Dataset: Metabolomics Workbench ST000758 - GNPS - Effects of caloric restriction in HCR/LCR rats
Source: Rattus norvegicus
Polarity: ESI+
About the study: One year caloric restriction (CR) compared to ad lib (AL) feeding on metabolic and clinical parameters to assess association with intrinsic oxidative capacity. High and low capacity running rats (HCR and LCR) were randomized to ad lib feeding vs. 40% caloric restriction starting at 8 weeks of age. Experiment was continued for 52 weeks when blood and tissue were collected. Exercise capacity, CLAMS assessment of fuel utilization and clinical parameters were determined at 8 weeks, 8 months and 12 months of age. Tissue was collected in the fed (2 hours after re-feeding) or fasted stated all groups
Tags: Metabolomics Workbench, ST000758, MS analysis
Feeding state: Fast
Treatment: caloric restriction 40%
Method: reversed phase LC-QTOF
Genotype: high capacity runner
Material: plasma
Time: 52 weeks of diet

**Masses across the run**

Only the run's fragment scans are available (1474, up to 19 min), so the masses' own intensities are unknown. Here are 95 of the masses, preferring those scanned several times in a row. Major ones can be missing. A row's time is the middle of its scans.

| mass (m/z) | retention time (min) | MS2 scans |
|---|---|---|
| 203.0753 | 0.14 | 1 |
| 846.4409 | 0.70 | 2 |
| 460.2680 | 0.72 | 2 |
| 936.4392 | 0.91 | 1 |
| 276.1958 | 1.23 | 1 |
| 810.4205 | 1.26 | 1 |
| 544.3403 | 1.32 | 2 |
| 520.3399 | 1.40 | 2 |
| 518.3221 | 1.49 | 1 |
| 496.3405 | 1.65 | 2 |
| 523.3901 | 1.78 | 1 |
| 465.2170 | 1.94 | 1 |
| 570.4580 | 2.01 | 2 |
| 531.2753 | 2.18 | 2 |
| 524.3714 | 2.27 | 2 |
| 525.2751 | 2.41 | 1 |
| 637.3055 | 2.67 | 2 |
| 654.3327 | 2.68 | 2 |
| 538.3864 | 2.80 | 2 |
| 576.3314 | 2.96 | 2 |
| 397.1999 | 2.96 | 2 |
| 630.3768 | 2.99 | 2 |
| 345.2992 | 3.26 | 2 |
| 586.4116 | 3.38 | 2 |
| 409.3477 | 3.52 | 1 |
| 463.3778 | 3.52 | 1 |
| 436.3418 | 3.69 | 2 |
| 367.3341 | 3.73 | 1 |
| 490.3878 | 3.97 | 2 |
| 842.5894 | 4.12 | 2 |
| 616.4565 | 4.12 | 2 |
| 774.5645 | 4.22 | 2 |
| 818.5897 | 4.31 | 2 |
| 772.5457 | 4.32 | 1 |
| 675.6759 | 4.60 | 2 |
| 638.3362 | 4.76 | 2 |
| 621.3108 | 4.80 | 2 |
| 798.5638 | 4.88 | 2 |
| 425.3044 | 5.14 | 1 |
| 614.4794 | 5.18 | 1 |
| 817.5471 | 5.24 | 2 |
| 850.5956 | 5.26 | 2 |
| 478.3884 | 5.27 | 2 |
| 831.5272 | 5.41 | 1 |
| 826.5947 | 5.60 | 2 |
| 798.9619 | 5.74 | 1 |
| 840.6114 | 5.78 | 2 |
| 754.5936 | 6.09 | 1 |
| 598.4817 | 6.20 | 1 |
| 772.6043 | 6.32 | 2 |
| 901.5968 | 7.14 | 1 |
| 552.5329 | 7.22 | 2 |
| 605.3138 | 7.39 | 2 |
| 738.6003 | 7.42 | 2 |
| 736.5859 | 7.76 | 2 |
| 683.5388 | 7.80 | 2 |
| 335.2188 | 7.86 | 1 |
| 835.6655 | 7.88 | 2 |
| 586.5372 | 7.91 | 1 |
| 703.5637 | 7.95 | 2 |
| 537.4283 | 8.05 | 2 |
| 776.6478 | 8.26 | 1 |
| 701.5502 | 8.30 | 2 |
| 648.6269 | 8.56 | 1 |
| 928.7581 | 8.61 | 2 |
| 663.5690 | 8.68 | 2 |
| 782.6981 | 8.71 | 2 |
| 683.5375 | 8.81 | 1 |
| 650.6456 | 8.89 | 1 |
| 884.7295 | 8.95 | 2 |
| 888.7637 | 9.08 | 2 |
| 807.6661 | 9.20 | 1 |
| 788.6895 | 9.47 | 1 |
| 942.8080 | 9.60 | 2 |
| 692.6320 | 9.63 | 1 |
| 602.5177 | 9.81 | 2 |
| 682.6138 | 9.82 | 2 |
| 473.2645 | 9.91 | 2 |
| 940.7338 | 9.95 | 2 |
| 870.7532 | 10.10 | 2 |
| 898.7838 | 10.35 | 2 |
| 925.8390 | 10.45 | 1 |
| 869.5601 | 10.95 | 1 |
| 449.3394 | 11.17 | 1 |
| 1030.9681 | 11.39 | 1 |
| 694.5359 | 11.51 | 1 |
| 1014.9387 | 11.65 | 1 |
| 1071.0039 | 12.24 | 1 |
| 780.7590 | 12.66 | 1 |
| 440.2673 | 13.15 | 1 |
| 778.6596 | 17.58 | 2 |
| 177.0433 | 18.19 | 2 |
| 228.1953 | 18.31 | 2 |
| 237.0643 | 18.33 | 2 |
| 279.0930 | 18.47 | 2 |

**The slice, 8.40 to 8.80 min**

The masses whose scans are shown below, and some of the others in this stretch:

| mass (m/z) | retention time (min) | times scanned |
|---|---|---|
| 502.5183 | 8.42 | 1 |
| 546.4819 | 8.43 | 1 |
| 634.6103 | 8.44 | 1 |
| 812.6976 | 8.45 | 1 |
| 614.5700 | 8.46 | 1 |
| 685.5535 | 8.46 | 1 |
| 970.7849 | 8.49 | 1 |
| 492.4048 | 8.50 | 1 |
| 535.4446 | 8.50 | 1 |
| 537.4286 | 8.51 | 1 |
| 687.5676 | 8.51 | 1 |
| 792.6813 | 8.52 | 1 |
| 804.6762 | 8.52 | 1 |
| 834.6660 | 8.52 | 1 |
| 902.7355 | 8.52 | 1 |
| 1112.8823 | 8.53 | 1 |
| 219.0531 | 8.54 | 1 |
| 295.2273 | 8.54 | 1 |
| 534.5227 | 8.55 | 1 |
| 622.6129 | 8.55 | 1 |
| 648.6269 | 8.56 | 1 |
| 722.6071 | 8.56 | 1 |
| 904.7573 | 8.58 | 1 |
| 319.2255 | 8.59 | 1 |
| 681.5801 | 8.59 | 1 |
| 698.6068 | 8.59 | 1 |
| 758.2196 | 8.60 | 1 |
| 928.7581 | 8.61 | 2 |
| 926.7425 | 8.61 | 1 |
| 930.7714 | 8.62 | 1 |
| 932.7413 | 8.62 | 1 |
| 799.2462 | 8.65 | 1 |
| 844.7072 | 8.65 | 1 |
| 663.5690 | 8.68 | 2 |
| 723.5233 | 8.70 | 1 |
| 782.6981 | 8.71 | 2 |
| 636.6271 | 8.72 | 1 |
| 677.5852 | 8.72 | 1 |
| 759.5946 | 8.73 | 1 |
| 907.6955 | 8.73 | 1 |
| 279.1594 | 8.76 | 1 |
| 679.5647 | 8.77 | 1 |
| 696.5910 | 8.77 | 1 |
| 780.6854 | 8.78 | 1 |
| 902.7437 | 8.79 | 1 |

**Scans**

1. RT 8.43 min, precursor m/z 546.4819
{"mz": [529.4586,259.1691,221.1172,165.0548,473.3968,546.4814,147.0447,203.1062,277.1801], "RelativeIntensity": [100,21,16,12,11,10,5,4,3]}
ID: Formula candidates: C30H64N3O5+ 0.50; C33H65NNaO3+ 0.09. Mass differences fit NH3 to 529.4586.

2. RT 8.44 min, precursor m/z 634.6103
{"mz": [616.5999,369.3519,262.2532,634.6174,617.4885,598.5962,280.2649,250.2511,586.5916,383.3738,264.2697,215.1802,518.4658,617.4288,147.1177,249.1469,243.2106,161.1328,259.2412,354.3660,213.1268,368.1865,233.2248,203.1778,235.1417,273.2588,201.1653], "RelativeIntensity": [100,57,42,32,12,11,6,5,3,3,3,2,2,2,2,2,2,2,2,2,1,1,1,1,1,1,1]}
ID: The ion is C41H80NO3+. This scan alone may not settle the call.

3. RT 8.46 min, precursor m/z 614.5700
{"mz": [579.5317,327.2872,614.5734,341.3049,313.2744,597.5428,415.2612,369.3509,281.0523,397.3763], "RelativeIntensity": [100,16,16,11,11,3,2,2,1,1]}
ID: The ion is C37H76NO5+. This scan alone may not settle the call.

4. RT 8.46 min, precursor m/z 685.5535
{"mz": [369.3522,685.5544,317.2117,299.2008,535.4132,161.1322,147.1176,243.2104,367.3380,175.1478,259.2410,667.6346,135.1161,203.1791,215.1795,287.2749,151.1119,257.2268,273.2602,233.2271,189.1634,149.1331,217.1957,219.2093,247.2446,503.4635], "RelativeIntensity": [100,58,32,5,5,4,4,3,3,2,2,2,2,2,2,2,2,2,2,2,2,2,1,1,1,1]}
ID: Best ion formula, uncertain: C47H73O3+.
Chance of each structure:
- 12% CCCCCC(O)C=CC1C(=O)C=CC1CC=CCCCC(=O)OC1CCC2(C)C(=CCC3C2CCC2(C)C(C(C)CCCC(C)C)CCC32)C1 as [M+H-H2O]+
- 5% CCCCCC=CC=C1C(=O)C=CC1CC=CCCCC(=O)OC1CCC2(C)C(=CCC3C2CCC2(C)C(C(C)CCCC(C)C)CCC32)C1 as [M+H]+ (in silico)
- 5% CCCCCC(O)C=CC1C(O)CC(=O)C1CC=CCCCC(=O)OC1CCC2(C)C(=CCC3C2CCC2(C)C(C(C)CCCC(C)C)CCC32)C1 as [M+H-2H2O]+
- 78% none of these

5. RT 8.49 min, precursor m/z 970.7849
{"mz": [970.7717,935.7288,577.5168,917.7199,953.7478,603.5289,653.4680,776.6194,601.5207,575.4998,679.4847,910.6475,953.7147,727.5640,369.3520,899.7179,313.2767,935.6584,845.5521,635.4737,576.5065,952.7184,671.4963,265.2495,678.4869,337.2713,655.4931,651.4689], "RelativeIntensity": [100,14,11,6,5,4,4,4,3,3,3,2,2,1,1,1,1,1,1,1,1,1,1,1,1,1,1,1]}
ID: Best ion formula, uncertain: C63H104NO6+.

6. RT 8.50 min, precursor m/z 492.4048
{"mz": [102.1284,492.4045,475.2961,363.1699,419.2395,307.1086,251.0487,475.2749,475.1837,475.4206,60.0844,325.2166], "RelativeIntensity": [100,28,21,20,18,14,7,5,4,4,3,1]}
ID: Best ion formula, uncertain: C30H54NO4+. This scan alone may not settle the call.

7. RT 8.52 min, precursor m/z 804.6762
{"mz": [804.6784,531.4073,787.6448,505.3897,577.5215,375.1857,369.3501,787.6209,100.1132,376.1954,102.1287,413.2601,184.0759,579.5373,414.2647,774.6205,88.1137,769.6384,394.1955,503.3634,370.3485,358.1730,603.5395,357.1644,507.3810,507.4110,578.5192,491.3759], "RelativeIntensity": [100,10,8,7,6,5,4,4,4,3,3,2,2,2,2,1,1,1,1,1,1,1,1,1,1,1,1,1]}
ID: Mass differences fit H2O + NH3 to 769.6384. By mass alone: 102.1287 C6H16N+, 100.1132 C6H14N+.

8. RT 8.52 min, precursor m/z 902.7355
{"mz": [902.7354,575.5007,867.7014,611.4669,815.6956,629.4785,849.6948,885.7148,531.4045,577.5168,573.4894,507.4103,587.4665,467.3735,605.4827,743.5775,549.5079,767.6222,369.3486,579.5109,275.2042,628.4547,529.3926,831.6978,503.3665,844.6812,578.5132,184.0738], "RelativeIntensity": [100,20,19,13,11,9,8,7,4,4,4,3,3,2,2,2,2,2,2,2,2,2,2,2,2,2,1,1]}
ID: Best ion formula, uncertain: C55H98NO8+. The selected precursor is its M+2 isotope peak.

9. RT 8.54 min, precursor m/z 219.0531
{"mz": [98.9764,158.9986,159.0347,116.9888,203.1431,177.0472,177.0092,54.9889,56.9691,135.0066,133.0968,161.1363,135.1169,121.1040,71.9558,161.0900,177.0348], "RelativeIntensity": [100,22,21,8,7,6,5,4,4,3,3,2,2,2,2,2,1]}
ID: Likely metal adduct ion.

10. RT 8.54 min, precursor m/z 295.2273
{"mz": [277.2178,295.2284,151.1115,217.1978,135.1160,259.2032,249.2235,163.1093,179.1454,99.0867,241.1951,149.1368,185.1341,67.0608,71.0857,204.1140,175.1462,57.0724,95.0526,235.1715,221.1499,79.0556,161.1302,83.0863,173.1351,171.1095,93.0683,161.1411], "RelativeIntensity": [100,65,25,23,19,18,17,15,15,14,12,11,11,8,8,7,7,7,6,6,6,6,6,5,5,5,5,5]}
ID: Likely formula C18H30O3 ([M+H]+, ion C18H31O3+).

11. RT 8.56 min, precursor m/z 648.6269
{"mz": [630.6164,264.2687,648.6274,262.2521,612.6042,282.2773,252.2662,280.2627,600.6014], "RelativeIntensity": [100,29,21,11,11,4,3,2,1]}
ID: A weak lead: Cer 42:2;O2, C42H81NO3, [M+H]+.

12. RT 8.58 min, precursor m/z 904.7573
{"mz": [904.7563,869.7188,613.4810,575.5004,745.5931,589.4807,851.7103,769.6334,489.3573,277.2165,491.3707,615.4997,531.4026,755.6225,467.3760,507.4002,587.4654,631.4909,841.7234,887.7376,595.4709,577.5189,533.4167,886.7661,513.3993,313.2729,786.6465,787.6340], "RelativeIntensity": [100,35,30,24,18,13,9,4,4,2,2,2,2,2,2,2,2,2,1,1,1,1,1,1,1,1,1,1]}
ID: Best ion formula, uncertain: C55H102NO8+. This scan alone may not settle the call.

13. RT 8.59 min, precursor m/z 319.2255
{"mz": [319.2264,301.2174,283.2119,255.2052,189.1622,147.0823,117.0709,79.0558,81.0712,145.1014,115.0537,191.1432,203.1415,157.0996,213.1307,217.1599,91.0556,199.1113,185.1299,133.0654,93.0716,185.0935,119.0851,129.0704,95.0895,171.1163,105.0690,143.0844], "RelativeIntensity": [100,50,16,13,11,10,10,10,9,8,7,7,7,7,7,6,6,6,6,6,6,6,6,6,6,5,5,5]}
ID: The ion is C20H31O3+.

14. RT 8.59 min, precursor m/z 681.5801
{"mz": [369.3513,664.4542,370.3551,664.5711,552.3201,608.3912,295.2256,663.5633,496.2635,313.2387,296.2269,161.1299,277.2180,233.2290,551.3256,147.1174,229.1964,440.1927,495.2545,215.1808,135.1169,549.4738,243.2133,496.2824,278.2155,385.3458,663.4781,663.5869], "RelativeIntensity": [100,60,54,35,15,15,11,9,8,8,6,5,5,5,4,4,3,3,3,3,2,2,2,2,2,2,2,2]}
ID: Best ion formula, uncertain: C45H77O4+.

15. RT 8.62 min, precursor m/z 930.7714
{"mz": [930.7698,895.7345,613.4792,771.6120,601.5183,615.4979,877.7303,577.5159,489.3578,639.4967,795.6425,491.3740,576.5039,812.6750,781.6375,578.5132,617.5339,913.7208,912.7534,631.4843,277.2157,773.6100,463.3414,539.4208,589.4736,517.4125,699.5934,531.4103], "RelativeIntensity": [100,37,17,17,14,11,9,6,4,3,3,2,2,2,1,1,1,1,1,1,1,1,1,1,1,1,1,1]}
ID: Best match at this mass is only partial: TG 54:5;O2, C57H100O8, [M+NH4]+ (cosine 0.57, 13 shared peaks). Mass differences fit H2O + NH3 to 895.7345.

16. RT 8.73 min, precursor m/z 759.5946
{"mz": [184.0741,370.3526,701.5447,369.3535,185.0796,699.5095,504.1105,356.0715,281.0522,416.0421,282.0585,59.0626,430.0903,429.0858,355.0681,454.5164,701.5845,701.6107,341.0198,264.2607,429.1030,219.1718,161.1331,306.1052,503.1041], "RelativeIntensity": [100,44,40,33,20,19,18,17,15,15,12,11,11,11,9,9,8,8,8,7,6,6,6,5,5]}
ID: Best ion formula, uncertain: C42H84N2O7P+. This scan alone may not settle the call.

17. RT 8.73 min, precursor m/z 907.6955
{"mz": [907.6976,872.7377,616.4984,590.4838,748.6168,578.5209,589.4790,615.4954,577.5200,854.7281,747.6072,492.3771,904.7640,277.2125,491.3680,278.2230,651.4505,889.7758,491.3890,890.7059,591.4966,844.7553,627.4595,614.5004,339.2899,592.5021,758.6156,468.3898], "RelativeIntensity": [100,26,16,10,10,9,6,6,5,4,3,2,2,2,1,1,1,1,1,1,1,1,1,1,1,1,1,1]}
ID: The ion is C55H96NaO8+. Another ion of the same compound would help confirm this.

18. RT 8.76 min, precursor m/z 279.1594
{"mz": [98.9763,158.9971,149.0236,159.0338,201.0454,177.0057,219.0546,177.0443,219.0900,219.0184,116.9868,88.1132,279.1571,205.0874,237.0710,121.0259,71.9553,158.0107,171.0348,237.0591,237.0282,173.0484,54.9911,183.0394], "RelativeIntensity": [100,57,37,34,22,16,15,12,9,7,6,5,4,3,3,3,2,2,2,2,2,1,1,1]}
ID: Reads as calcium adduct ion (CaC10H27N2O4+).

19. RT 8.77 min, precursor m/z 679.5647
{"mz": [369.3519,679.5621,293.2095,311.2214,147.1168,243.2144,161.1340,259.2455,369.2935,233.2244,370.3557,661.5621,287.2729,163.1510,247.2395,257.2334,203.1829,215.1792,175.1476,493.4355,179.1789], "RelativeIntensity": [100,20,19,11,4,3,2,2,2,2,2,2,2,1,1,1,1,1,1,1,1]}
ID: Best ion formula, uncertain: C45H75O4+. Class: Steroids and steroid derivatives. This scan alone may not settle the call.

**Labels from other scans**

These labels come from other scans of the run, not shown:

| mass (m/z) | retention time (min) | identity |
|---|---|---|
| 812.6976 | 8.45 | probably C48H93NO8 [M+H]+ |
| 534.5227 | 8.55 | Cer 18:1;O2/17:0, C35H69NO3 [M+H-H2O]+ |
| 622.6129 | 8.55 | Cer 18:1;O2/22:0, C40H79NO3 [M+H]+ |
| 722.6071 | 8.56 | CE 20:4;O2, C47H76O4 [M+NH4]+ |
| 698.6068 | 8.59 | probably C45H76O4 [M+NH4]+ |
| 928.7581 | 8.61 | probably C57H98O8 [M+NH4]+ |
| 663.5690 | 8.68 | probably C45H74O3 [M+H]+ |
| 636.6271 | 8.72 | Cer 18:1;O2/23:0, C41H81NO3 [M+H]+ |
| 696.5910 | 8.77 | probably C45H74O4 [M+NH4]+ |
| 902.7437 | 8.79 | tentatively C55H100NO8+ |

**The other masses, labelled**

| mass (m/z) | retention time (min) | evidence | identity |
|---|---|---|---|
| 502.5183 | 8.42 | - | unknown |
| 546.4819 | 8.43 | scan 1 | unknown |
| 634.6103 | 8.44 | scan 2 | probably C41H80NO3+ |
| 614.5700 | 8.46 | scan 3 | probably C37H76NO5+ |
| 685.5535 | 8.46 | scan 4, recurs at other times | tentatively C47H73O3+ (perhaps background, or a peak's tail) |
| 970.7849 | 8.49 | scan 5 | tentatively C63H104NO6+ |
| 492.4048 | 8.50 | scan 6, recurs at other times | tentatively C30H54NO4+ (perhaps background, or a peak's tail) |
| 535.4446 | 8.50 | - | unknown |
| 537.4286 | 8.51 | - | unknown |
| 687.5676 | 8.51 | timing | probably [M+H-H2O]+ of the molecule that gives 722.6071 (CE 20:4;O2) |
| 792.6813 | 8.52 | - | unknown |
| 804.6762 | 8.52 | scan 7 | unknown |
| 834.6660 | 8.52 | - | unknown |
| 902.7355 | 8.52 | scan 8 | perhaps an isotope peak of C55H98NO8+ |
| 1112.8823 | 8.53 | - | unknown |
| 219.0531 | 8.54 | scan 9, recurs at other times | probably a metal adduct ion (perhaps background, or a peak's tail) |
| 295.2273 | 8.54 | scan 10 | probably C18H30O3 [M+H]+ |
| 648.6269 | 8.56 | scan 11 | tentatively Cer 42:2;O2, C42H81NO3 [M+H]+ |
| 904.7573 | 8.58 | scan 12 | tentatively C55H102NO8+ |
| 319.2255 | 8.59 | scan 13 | probably C20H31O3+ |
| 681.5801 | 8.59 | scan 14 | tentatively C45H77O4+ |
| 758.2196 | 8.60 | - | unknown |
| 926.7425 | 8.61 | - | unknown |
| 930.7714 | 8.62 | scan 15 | unknown |
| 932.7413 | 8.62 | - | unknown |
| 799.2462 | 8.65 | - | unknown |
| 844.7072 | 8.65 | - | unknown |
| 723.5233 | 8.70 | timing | probably [M+2Na-H]+ of the molecule that gives 696.5910 (C45H74O4) |
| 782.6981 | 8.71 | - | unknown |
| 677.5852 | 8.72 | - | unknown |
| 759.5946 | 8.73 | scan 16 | tentatively C42H84N2O7P+ |
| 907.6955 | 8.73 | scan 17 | probably C55H96NaO8+ |
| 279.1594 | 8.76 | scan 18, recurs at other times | probably a calcium adduct ion (perhaps background, or a peak's tail) |
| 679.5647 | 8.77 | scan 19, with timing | probably [M+H]+ of the molecule that gives 696.5910 (C45H74O4) |
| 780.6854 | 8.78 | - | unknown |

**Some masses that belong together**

- At 8.56 min, 2 masses probably come from one molecule, CE 20:4;O2 (C47H76O4): 722.6071 [M+NH4]+ and 687.5676 [M+H-H2O]+.
- At 8.77 min, 3 masses probably come from one molecule, C45H74O4: 696.5910 [M+NH4]+, 679.5647 [M+H]+ and 723.5233 [M+2Na-H]+.